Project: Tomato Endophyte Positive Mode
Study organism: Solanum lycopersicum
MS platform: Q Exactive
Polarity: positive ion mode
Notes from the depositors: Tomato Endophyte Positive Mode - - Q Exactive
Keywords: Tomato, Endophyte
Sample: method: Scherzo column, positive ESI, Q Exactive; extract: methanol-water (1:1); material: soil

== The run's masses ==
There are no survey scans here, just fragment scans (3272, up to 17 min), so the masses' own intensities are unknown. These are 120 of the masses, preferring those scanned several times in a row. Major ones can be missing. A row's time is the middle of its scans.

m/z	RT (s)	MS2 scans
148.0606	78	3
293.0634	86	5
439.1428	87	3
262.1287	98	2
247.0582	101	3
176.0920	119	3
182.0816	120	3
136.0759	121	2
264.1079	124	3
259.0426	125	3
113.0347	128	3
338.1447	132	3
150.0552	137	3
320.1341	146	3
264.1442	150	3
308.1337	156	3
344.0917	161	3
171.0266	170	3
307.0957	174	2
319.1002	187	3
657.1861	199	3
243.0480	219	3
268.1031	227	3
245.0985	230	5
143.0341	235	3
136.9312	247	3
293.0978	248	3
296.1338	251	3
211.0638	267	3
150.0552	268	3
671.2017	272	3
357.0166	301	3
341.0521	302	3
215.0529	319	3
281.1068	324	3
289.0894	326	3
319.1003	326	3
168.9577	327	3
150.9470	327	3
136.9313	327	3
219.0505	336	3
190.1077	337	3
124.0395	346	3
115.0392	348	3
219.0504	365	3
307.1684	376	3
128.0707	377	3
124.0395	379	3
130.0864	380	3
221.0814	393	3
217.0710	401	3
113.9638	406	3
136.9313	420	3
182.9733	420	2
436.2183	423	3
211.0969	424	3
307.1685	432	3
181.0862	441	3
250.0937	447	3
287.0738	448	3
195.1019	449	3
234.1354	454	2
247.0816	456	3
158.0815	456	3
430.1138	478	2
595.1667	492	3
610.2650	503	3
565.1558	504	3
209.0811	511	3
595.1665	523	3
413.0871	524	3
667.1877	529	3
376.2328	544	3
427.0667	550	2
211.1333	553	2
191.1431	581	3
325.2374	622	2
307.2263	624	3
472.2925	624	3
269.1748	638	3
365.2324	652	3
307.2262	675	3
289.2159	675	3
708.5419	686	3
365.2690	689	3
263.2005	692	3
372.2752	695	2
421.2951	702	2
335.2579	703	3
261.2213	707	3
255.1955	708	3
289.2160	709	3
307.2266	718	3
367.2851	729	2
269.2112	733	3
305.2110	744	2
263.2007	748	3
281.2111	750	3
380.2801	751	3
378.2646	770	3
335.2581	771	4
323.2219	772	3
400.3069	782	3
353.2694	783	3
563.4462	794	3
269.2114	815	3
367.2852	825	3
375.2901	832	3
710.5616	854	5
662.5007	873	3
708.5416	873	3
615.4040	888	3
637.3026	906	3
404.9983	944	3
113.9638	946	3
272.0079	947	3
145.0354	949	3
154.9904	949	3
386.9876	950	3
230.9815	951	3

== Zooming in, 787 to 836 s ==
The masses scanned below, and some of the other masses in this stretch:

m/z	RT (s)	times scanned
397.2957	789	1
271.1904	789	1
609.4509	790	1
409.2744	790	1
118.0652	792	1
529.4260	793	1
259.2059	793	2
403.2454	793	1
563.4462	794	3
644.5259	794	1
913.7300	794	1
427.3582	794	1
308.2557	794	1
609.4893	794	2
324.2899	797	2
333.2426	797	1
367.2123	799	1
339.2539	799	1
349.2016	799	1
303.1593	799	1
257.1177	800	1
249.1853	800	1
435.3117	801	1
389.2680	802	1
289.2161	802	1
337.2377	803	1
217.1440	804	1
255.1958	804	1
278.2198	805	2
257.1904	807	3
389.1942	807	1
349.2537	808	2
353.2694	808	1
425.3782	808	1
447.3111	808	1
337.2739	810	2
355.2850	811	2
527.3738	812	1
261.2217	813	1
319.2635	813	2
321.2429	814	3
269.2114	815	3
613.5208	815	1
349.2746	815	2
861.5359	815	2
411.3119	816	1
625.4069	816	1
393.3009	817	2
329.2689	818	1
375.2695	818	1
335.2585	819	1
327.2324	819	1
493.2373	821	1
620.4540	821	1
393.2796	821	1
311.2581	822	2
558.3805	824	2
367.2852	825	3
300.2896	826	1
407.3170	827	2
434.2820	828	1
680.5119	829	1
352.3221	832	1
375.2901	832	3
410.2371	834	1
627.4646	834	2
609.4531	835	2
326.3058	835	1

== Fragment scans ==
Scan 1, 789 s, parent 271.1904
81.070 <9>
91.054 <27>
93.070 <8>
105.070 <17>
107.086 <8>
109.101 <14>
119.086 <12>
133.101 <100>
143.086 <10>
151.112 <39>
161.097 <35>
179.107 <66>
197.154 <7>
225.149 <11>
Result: C15H27O4+; most likely C15H26O4 as [M+H]+. No structure assigned. Class: Fatty Acyls.
Candidates for C15H26O4 [M+H]+, with the chance of each:
  CCOC(=O)C=CCCCCCCCC(=O)OCC (in silico), p=11%
  other, p=89%
Fragment ions:
  m/z 81.070 C6H9+ (C9H18O4 lost)
  m/z 91.054 C7H7+
  m/z 93.070 C7H9+ (C8H18O4 lost)
  m/z 105.070 C8H9+
  m/z 107.086 C8H11+ (C7H16O4 lost)
  m/z 109.101 C8H13+ (C7H14O4 lost)
  m/z 119.086 C9H11+
  m/z 143.086 C11H11+
  m/z 151.112 C10H15O+ (C5H12O3 lost)
  m/z 197.154 C12H21O2+ (C3H6O2 lost)
  m/z 225.149 C13H21O3+ (C2H6O lost)

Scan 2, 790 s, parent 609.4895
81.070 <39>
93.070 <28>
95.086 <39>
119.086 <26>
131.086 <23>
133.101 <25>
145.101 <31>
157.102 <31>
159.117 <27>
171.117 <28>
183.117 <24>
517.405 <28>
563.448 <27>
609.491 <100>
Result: Tentative composition C40H65O4+. This scan alone may not settle the call.
Fragment ions:
  m/z 81.070 C6H9+
  m/z 93.070 C7H9+
  m/z 95.086 C7H11+
  m/z 119.086 C9H11+
  m/z 131.086 C10H11+
  m/z 145.101 C11H13+
  m/z 157.102 C12H13+
  m/z 159.117 C12H15+
  m/z 171.117 C13H15+
  m/z 183.117 C14H15+
  m/z 563.448 C38H59O3+ (C2H6O lost)
  m/z 609.491 C40H65O4+ (precursor)

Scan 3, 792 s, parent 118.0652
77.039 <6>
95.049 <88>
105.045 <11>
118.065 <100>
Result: Tentative composition C8H8N+.

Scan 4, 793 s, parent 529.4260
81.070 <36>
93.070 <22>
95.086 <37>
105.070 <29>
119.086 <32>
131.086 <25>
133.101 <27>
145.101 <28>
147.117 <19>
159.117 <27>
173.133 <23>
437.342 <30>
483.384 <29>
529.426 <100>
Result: Ion formula C34H57O4+; adduct and structure open.
Fragment ions:
  m/z 81.070 C6H9+
  m/z 93.070 C7H9+
  m/z 95.086 C7H11+
  m/z 105.070 C8H9+
  m/z 119.086 C9H11+
  m/z 131.086 C10H11+
  m/z 145.101 C11H13+
  m/z 147.117 C11H15+
  m/z 159.117 C12H15+
  m/z 173.133 C13H17+
  m/z 483.384 C32H51O3+ (C2H6O lost)
  m/z 529.426 C34H57O4+ (precursor)

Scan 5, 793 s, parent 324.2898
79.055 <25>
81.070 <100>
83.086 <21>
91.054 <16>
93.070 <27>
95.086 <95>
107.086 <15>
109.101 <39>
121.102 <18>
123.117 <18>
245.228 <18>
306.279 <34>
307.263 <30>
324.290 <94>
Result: C20H38NO2+; most likely C20H37NO2 as [M+H]+. No structure assigned.
Fragment ions:
  m/z 79.055 C6H7+
  m/z 81.070 C6H9+
  m/z 83.086 C6H11+
  m/z 91.054 C7H7+
  m/z 93.070 C7H9+
  m/z 95.086 C7H11+
  m/z 107.086 C8H11+
  m/z 109.101 C8H13+
  m/z 123.117 C9H15+
  m/z 245.228 C18H29+
  m/z 306.279 C20H36NO+ (H2O lost)
  m/z 307.263 C20H35O2+ (NH3 lost)
  m/z 324.290 C20H38NO2+ (precursor)

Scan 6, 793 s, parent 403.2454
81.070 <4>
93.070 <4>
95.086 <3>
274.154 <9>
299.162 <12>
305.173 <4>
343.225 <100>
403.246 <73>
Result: C22H36NaO5+; most likely C22H36O5 as [M+Na]+. No structure assigned. Class: Prenol lipids.
Candidates for C22H36O5 [M+Na]+, with the chance of each:
  CC(=O)OC(CC=C(C)C)C(C)CCCC1(C)OCC(=CCO)CCC1=O, p=5%
  CC(=O)OC(CC=C(C)C)C(C)=CCCC1(C)OC1CCC(=CCO)CO, p=4%
  CC(=O)OCC=C1CCC(O)C(C)(CCCC(C)C(=O)CC=C(C)C)OC1, p=3%
  other, p=88%
Fragment ions:
  m/z 299.162 C17H24NaO3+ (C5H12O2 lost)
  m/z 343.225 C20H32NaO3+ (C2H4O2 lost)
  m/z 403.246 C22H36NaO5+ (precursor)

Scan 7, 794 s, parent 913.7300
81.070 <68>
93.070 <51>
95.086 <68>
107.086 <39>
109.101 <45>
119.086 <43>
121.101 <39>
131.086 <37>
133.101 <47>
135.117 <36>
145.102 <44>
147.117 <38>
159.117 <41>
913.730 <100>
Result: Ion formula C60H97O6+; adduct and structure open.
Fragment ions:
  m/z 81.070 C6H9+
  m/z 93.070 C7H9+
  m/z 95.086 C7H11+
  m/z 107.086 C8H11+
  m/z 109.101 C8H13+
  m/z 119.086 C9H11+
  m/z 131.086 C10H11+
  m/z 135.117 C10H15+
  m/z 145.102 C11H13+
  m/z 147.117 C11H15+
  m/z 159.117 C12H15+
  m/z 913.730 C60H97O6+ (precursor)

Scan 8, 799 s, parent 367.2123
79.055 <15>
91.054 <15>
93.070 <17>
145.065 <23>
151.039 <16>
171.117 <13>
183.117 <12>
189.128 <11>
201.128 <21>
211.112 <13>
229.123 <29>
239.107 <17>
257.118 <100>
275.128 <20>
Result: C20H31O6+; most likely C20H30O6 as [M+H]+. No structure assigned. This ion alone may not settle the call.
Fragment ions:
  m/z 79.055 C6H7+
  m/z 91.054 C7H7+
  m/z 93.070 C7H9+
  m/z 145.065 C10H9O+
  m/z 151.039 C8H7O3+
  m/z 171.117 C13H15+ (C7H16O6 lost)
  m/z 183.117 C14H15+
  m/z 189.128 C13H17O+ (C7H14O5 lost)
  m/z 201.128 C14H17O+ (C6H14O5 lost)

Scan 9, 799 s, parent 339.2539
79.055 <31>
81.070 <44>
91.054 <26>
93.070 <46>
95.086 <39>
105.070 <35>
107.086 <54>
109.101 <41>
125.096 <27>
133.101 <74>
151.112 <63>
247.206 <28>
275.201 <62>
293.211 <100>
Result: Tentatively the lipid FA 18:3;O2 ethyl ester (C20H34O4, [M+H]+).
Fragment ions:
  m/z 79.055 C6H7+
  m/z 81.070 C6H9+
  m/z 91.054 C7H7+
  m/z 93.070 C7H9+
  m/z 95.086 C7H11+
  m/z 105.070 C8H9+
  m/z 107.086 C8H11+
  m/z 109.101 C8H13+
  m/z 125.096 C8H13O+
  m/z 151.112 C10H15O+ (C10H20O3 lost)
  m/z 247.206 C17H27O+ (C3H8O3 lost)
  m/z 275.201 C18H27O2+
  m/z 293.211 C18H29O3+ (C2H6O lost)

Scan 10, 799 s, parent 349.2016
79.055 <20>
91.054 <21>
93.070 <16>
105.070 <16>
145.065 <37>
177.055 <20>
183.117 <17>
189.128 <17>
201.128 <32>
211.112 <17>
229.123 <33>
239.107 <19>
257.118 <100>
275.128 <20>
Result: Appears at about the same time as scan 8, and the two masses fit one molecule, C20H30O6, as [M+H]+ there and [M+H-H2O]+ here. So this ion is probably C20H29O5+.
Fragment ions:
  m/z 79.055 C6H7+
  m/z 91.054 C7H7+
  m/z 93.070 C7H9+
  m/z 105.070 C8H9+
  m/z 145.065 C10H9O+
  m/z 177.055 C10H9O3+ (C10H20O2 lost)
  m/z 183.117 C14H15+ (C6H14O5 lost)
  m/z 189.128 C13H17O+ (C7H12O4 lost)
  m/z 201.128 C14H17O+ (C6H12O4 lost)
  m/z 229.123 C15H17O2+ (C5H12O3 lost)
  m/z 275.128 C16H19O4+ (C4H10O lost)

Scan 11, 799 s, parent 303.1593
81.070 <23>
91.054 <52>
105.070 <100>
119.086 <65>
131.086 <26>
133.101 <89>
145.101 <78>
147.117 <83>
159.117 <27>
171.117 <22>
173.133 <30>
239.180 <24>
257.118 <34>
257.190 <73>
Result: Tentative composition C18H23O4+.
Fragment ions:
  m/z 81.070 C6H9+
  m/z 91.054 C7H7+
  m/z 105.070 C8H9+ (C10H14O4 lost)
  m/z 119.086 C9H11+ (C9H12O4 lost)
  m/z 131.086 C10H11+ (C8H12O4 lost)
  m/z 145.101 C11H13+ (C7H10O4 lost)
  m/z 147.117 C11H15+ (C7H8O4 lost)
  m/z 159.117 C12H15+ (C6H8O4 lost)
  m/z 171.117 C13H15+ (C5H8O4 lost)
  m/z 173.133 C13H17+ (C5H6O4 lost)
  m/z 257.118 C16H17O3+ (C2H6O lost)

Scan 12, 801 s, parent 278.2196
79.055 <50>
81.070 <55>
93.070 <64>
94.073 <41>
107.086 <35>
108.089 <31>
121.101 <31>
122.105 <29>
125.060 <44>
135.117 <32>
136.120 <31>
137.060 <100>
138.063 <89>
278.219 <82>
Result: Ion formula C18H29O2+; adduct and structure open. Class: Fatty Acyls. What was isolated is the M+1 isotope of that ion.

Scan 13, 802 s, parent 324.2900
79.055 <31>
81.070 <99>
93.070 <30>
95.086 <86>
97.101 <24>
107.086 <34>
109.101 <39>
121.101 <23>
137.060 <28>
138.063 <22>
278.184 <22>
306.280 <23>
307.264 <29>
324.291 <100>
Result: C20H38NO2+; most likely C20H37NO2 as [M+H]+. No structure assigned.
Fragment ions:
  m/z 79.055 C6H7+
  m/z 81.070 C6H9+
  m/z 93.070 C7H9+
  m/z 95.086 C7H11+
  m/z 97.101 C7H13+
  m/z 107.086 C8H11+
  m/z 109.101 C8H13+
  m/z 137.060 C8H9O2+
  m/z 306.280 C20H36NO+ (H2O lost)
  m/z 307.264 C20H35O2+ (NH3 lost)
  m/z 324.291 C20H38NO2+ (precursor)

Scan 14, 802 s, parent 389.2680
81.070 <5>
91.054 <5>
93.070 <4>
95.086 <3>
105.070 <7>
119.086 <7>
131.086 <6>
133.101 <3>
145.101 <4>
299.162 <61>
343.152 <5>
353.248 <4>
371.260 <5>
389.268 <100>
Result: Small ions: 145.101 C11H13+, 131.086 C10H11+, 119.086 C9H11+, 105.070 C8H9+, 95.086 C7H11+, 93.070 C7H9+, 91.054 C7H7+, 81.070 C6H9+. Formula: undetermined. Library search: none.

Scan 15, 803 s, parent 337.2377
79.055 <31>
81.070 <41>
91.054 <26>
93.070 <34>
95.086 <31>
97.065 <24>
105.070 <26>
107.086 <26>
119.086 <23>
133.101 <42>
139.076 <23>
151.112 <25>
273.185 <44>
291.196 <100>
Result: Tentatively the lipid FA 18:4;O2 ethyl ester (C20H32O4, [M+H]+).
Fragment ions:
  m/z 79.055 C6H7+
  m/z 81.070 C6H9+
  m/z 91.054 C7H7+
  m/z 93.070 C7H9+
  m/z 95.086 C7H11+
  m/z 97.065 C6H9O+
  m/z 105.070 C8H9+
  m/z 107.086 C8H11+
  m/z 119.086 C9H11+
  m/z 139.076 C8H11O2+ (C12H22O2 lost)
  m/z 151.112 C10H15O+ (C10H18O3 lost)
  m/z 273.185 C18H25O2+
  m/z 291.196 C18H27O3+ (C2H6O lost)

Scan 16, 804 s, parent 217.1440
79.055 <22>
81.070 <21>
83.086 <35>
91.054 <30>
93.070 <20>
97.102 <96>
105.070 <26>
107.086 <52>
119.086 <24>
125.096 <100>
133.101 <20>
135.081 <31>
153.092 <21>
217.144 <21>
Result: Tentatively the lipid MG 8:0;O (C11H22O5, [M+H-H2O]+).
Fragment ions:
  m/z 79.055 C6H7+
  m/z 81.070 C6H9+ (C5H12O4 lost)
  m/z 83.086 C6H11+ (C5H10O4 lost)
  m/z 91.054 C7H7+
  m/z 93.070 C7H9+
  m/z 97.102 C7H13+ (C4H8O4 lost)
  m/z 105.070 C8H9+
  m/z 107.086 C8H11+
  m/z 119.086 C9H11+
  m/z 125.096 C8H13O+ (C3H8O3 lost)
  m/z 135.081 C9H11O+
  m/z 153.092 C9H13O2+
  m/z 217.144 C11H21O4+ (precursor)

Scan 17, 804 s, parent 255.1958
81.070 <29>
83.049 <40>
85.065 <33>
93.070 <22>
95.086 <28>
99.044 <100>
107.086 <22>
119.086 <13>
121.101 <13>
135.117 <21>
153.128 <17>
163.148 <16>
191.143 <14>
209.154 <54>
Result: C15H27O3+; most likely C15H26O3 as [M+H]+. No structure assigned.
Fragment ions:
  m/z 81.070 C6H9+ (C9H18O3 lost)
  m/z 83.049 C5H7O+ (C10H20O2 lost)
  m/z 85.065 C5H9O+ (C10H18O2 lost)
  m/z 93.070 C7H9+ (C8H18O3 lost)
  m/z 95.086 C7H11+ (C8H16O3 lost)
  m/z 99.044 C5H7O2+ (C10H20O lost)
  m/z 107.086 C8H11+ (C7H16O3 lost)
  m/z 119.086 C9H11+
  m/z 135.117 C10H15+ (C5H12O3 lost)
  m/z 153.128 C10H17O+ (C5H10O2 lost)
  m/z 163.148 C12H19+ (C3H8O3 lost)
  m/z 191.143 C13H19O+
  m/z 209.154 C13H21O2+ (C2H6O lost)

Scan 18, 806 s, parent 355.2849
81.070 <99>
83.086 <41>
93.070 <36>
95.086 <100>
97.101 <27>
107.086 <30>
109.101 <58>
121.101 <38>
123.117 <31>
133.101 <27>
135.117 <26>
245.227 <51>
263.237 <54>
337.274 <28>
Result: C21H39O4+; most likely C21H38O4 as [M+H]+. No structure assigned.
Fragment ions:
  m/z 81.070 C6H9+
  m/z 83.086 C6H11+
  m/z 93.070 C7H9+
  m/z 95.086 C7H11+
  m/z 97.101 C7H13+
  m/z 107.086 C8H11+
  m/z 109.101 C8H13+
  m/z 123.117 C9H15+
  m/z 135.117 C10H15+
  m/z 245.227 C18H29+
  m/z 263.237 C18H31O+ (C3H8O3 lost)
  m/z 337.274 C21H37O3+ (H2O lost)

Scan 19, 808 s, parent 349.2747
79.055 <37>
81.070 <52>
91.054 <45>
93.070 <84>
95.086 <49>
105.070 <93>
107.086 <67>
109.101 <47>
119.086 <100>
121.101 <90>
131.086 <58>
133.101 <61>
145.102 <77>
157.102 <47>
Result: C22H37O3+; most likely C22H36O3 as [M+H]+. No structure assigned.
Fragment ions:
  m/z 79.055 C6H7+
  m/z 81.070 C6H9+
  m/z 91.054 C7H7+
  m/z 93.070 C7H9+
  m/z 95.086 C7H11+
  m/z 105.070 C8H9+
  m/z 107.086 C8H11+
  m/z 109.101 C8H13+
  m/z 119.086 C9H11+
  m/z 131.086 C10H11+
  m/z 145.102 C11H13+
  m/z 157.102 C12H13+

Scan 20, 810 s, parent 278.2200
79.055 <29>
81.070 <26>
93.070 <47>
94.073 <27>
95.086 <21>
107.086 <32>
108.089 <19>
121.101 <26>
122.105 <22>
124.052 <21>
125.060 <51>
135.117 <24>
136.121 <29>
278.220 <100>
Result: Ion formula C18H29O2+; adduct and structure open. What was isolated is the M+1 isotope of that ion.

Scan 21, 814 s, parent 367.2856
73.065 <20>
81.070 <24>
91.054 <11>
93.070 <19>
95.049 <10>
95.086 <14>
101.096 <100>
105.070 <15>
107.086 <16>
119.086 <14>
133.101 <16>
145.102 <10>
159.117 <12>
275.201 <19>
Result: C22H39O4+; most likely C22H38O4 as [M+H]+. No structure assigned. This scan alone may not settle the call.
Fragment ions:
  m/z 73.065 C4H9O+
  m/z 81.070 C6H9+
  m/z 91.054 C7H7+
  m/z 93.070 C7H9+
  m/z 95.049 C6H7O+
  m/z 95.086 C7H11+
  m/z 101.096 C6H13O+
  m/z 105.070 C8H9+
  m/z 107.086 C8H11+
  m/z 119.086 C9H11+
  m/z 145.102 C11H13+
  m/z 159.117 C12H15+

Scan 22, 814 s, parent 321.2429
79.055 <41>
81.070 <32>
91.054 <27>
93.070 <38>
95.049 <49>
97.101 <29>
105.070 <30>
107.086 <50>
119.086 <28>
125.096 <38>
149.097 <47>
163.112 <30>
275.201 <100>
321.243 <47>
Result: Tentatively the lipid FA 18:4;O ethyl ester (C20H32O3, [M+H]+).
Fragment ions:
  m/z 79.055 C6H7+
  m/z 81.070 C6H9+
  m/z 91.054 C7H7+
  m/z 93.070 C7H9+
  m/z 95.049 C6H7O+
  m/z 97.101 C7H13+
  m/z 105.070 C8H9+
  m/z 107.086 C8H11+
  m/z 119.086 C9H11+
  m/z 125.096 C8H13O+ (C12H20O2 lost)
  m/z 149.097 C10H13O+ (C10H20O2 lost)
  m/z 163.112 C11H15O+ (C9H18O2 lost)
  m/z 275.201 C18H27O2+ (C2H6O lost)
  m/z 321.243 C20H33O3+ (precursor)

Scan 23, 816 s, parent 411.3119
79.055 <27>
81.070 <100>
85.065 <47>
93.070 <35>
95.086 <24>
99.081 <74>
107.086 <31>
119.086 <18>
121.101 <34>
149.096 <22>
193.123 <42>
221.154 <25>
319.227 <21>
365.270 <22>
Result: Tentative composition C24H43O5+. This ion alone may not settle the call.
Fragment ions:
  m/z 79.055 C6H7+
  m/z 81.070 C6H9+
  m/z 85.065 C5H9O+
  m/z 93.070 C7H9+
  m/z 95.086 C7H11+
  m/z 99.081 C6H11O+
  m/z 107.086 C8H11+
  m/z 119.086 C9H11+
  m/z 149.096 C10H13O+
  m/z 193.123 C12H17O2+
  m/z 221.154 C14H21O2+ (C10H22O3 lost)
  m/z 365.270 C22H37O4+ (C2H6O lost)

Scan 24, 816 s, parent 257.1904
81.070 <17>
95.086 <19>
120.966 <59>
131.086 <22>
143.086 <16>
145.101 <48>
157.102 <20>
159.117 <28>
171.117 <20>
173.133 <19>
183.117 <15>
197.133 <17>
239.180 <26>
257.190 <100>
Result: Ion formula C18H25O+; adduct and structure open.
Fragment ions:
  m/z 81.070 C6H9+ (C12H16O lost)
  m/z 95.086 C7H11+ (C11H14O lost)
  m/z 131.086 C10H11+ (C8H14O lost)
  m/z 143.086 C11H11+ (C7H14O lost)
  m/z 145.101 C11H13+ (C7H12O lost)
  m/z 157.102 C12H13+ (C6H12O lost)
  m/z 159.117 C12H15+ (C6H10O lost)
  m/z 171.117 C13H15+ (C5H10O lost)
  m/z 173.133 C13H17+ (C5H8O lost)
  m/z 183.117 C14H15+ (C4H10O lost)
  m/z 197.133 C15H17+ (C3H8O lost)
  m/z 239.180 C18H23+ (H2O lost)
  m/z 257.190 C18H25O+ (precursor)

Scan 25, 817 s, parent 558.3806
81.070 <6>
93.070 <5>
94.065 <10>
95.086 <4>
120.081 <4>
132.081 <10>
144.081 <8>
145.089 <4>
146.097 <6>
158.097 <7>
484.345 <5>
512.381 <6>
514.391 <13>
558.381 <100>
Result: Tentative composition C33H52NO6+.
Fragment ions:
  m/z 81.070 C6H9+
  m/z 93.070 C7H9+
  m/z 94.065 C6H8N+
  m/z 95.086 C7H11+
  m/z 120.081 C8H10N+
  m/z 132.081 C9H10N+
  m/z 144.081 C10H10N+
  m/z 145.089 C10H11N+•
  m/z 146.097 C10H12N+
  m/z 158.097 C11H12N+
  m/z 484.345 C30H46NO4+ (C3H6O2 lost)
  m/z 514.391 C32H52NO4+ (CO2 lost)
  m/z 558.381 C33H52NO6+ (precursor)

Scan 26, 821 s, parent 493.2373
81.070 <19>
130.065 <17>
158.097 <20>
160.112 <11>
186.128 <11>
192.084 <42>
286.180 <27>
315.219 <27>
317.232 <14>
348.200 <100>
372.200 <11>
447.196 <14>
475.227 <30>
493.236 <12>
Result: Tentative composition C25H37N2O6S+.
Fragment ions:
  m/z 81.070 C6H9+
  m/z 130.065 C9H8N+
  m/z 158.097 C11H12N+
  m/z 160.112 C11H14N+
  m/z 186.128 C13H16N+
  m/z 192.084 C11H14NS+
  m/z 286.180 C18H24NO2+
  m/z 315.219 C20H29NO2+•
  m/z 317.232 C17H33O5+ (C8H4N2OS lost)
  m/z 348.200 C20H30NO2S+ (C5H7NO4 lost)
  m/z 372.200 C22H30NO2S+ (C3H7NO4 lost)
  m/z 447.196 C23H31N2O5S+ (C2H6O lost)
  m/z 475.227 C25H35N2O5S+ (H2O lost)
  m/z 493.236 C25H37N2O6S+ (precursor)

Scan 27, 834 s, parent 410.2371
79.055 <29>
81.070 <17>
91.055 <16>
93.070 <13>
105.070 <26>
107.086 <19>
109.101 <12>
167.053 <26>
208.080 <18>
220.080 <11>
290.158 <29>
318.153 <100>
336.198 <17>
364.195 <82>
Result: Precursor loses C2H6O to 364.195. Small ions: 109.101 C8H13+, 107.086 C8H11+, 105.070 C8H9+, 93.070 C7H9+, 91.055 C7H7+, 81.070 C6H9+, 79.055 C6H7+. Candidate ion formulas, none certain: C22H36NO4S+ 0.40. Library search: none.

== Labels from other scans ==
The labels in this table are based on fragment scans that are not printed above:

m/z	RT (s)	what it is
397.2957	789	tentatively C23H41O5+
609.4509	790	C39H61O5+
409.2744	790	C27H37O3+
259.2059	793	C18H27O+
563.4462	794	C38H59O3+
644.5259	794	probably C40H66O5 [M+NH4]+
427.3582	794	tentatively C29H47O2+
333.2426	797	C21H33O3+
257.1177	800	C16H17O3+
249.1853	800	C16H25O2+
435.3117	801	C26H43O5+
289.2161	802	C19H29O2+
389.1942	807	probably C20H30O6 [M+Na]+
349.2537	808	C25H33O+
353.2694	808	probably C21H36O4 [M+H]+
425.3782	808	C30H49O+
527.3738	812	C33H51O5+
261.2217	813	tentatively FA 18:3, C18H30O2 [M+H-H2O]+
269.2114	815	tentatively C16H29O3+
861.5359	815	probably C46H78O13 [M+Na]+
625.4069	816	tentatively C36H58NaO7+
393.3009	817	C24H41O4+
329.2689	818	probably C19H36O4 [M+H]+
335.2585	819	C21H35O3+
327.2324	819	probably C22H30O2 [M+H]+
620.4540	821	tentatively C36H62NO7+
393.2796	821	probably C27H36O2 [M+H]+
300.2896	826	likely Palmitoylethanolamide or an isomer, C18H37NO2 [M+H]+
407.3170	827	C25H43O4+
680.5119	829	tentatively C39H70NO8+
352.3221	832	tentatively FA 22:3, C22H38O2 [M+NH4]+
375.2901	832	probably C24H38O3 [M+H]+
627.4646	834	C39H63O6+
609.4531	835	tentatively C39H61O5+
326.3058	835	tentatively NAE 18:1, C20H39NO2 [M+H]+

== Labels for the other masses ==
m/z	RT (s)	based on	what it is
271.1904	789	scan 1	probably C15H26O4 [M+H]+
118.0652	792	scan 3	tentatively C8H8N+
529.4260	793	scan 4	C34H57O4+
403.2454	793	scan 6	probably C22H36O5 [M+Na]+
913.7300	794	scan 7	C60H97O6+
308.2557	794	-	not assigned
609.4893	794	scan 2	tentatively C40H65O4+
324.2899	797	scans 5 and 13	probably C20H37NO2 [M+H]+
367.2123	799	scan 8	probably C20H30O6 [M+H]+
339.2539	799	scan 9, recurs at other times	tentatively FA 18:3;O2 ethyl ester, C20H34O4 [M+H]+ (perhaps background, or a peak's tail)
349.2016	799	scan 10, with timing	probably [M+H-H2O]+ of the molecule that gives 367.2123 (C20H30O6)
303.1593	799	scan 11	tentatively C18H23O4+
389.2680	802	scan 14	not assigned
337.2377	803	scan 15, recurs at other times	tentatively FA 18:4;O2 ethyl ester, C20H32O4 [M+H]+ (perhaps background, or a peak's tail)
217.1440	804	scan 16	tentatively MG 8:0;O, C11H22O5 [M+H-H2O]+
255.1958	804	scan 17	probably C15H26O3 [M+H]+
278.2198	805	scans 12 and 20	perhaps an isotope peak of C18H29O2+
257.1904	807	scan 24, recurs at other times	C18H25O+ (perhaps background, or a peak's tail)
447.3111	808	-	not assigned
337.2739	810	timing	probably [M+H-H2O]+ of the molecule that gives 355.2850 (C21H38O4)
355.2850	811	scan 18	probably C21H38O4 [M+H]+
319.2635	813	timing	probably [M+H-2H2O]+ of the molecule that gives 355.2850 (C21H38O4)
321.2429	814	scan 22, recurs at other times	tentatively FA 18:4;O ethyl ester, C20H32O3 [M+H]+ (perhaps background, or a peak's tail)
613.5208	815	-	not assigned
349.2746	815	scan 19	probably C22H36O3 [M+H]+
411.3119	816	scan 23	tentatively C24H43O5+
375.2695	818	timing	probably [M+H-H2O]+ of the molecule that gives 393.2796 (C27H36O2)
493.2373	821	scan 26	tentatively C25H37N2O6S+
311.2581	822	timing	probably [M+H-H2O]+ of the molecule that gives 329.2689 (C19H36O4)
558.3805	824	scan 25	tentatively C33H52NO6+
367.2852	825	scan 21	probably C22H38O4 [M+H]+
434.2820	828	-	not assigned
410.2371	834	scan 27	not assigned

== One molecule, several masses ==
- At 799 s, 2 masses probably come from one molecule, C20H30O6: 367.2123 [M+H]+ and 349.2016 [M+H-H2O]+.
- At 811 s, 3 masses probably come from one molecule, C21H38O4: 355.2850 [M+H]+, 337.2739 [M+H-H2O]+ and 319.2635 [M+H-2H2O]+.
- At 818 s, 2 masses probably come from one molecule, C19H36O4: 329.2689 [M+H]+ and 311.2581 [M+H-H2O]+.
- At 821 s, 2 masses probably come from one molecule, C27H36O2: 393.2796 [M+H]+ and 375.2695 [M+H-H2O]+.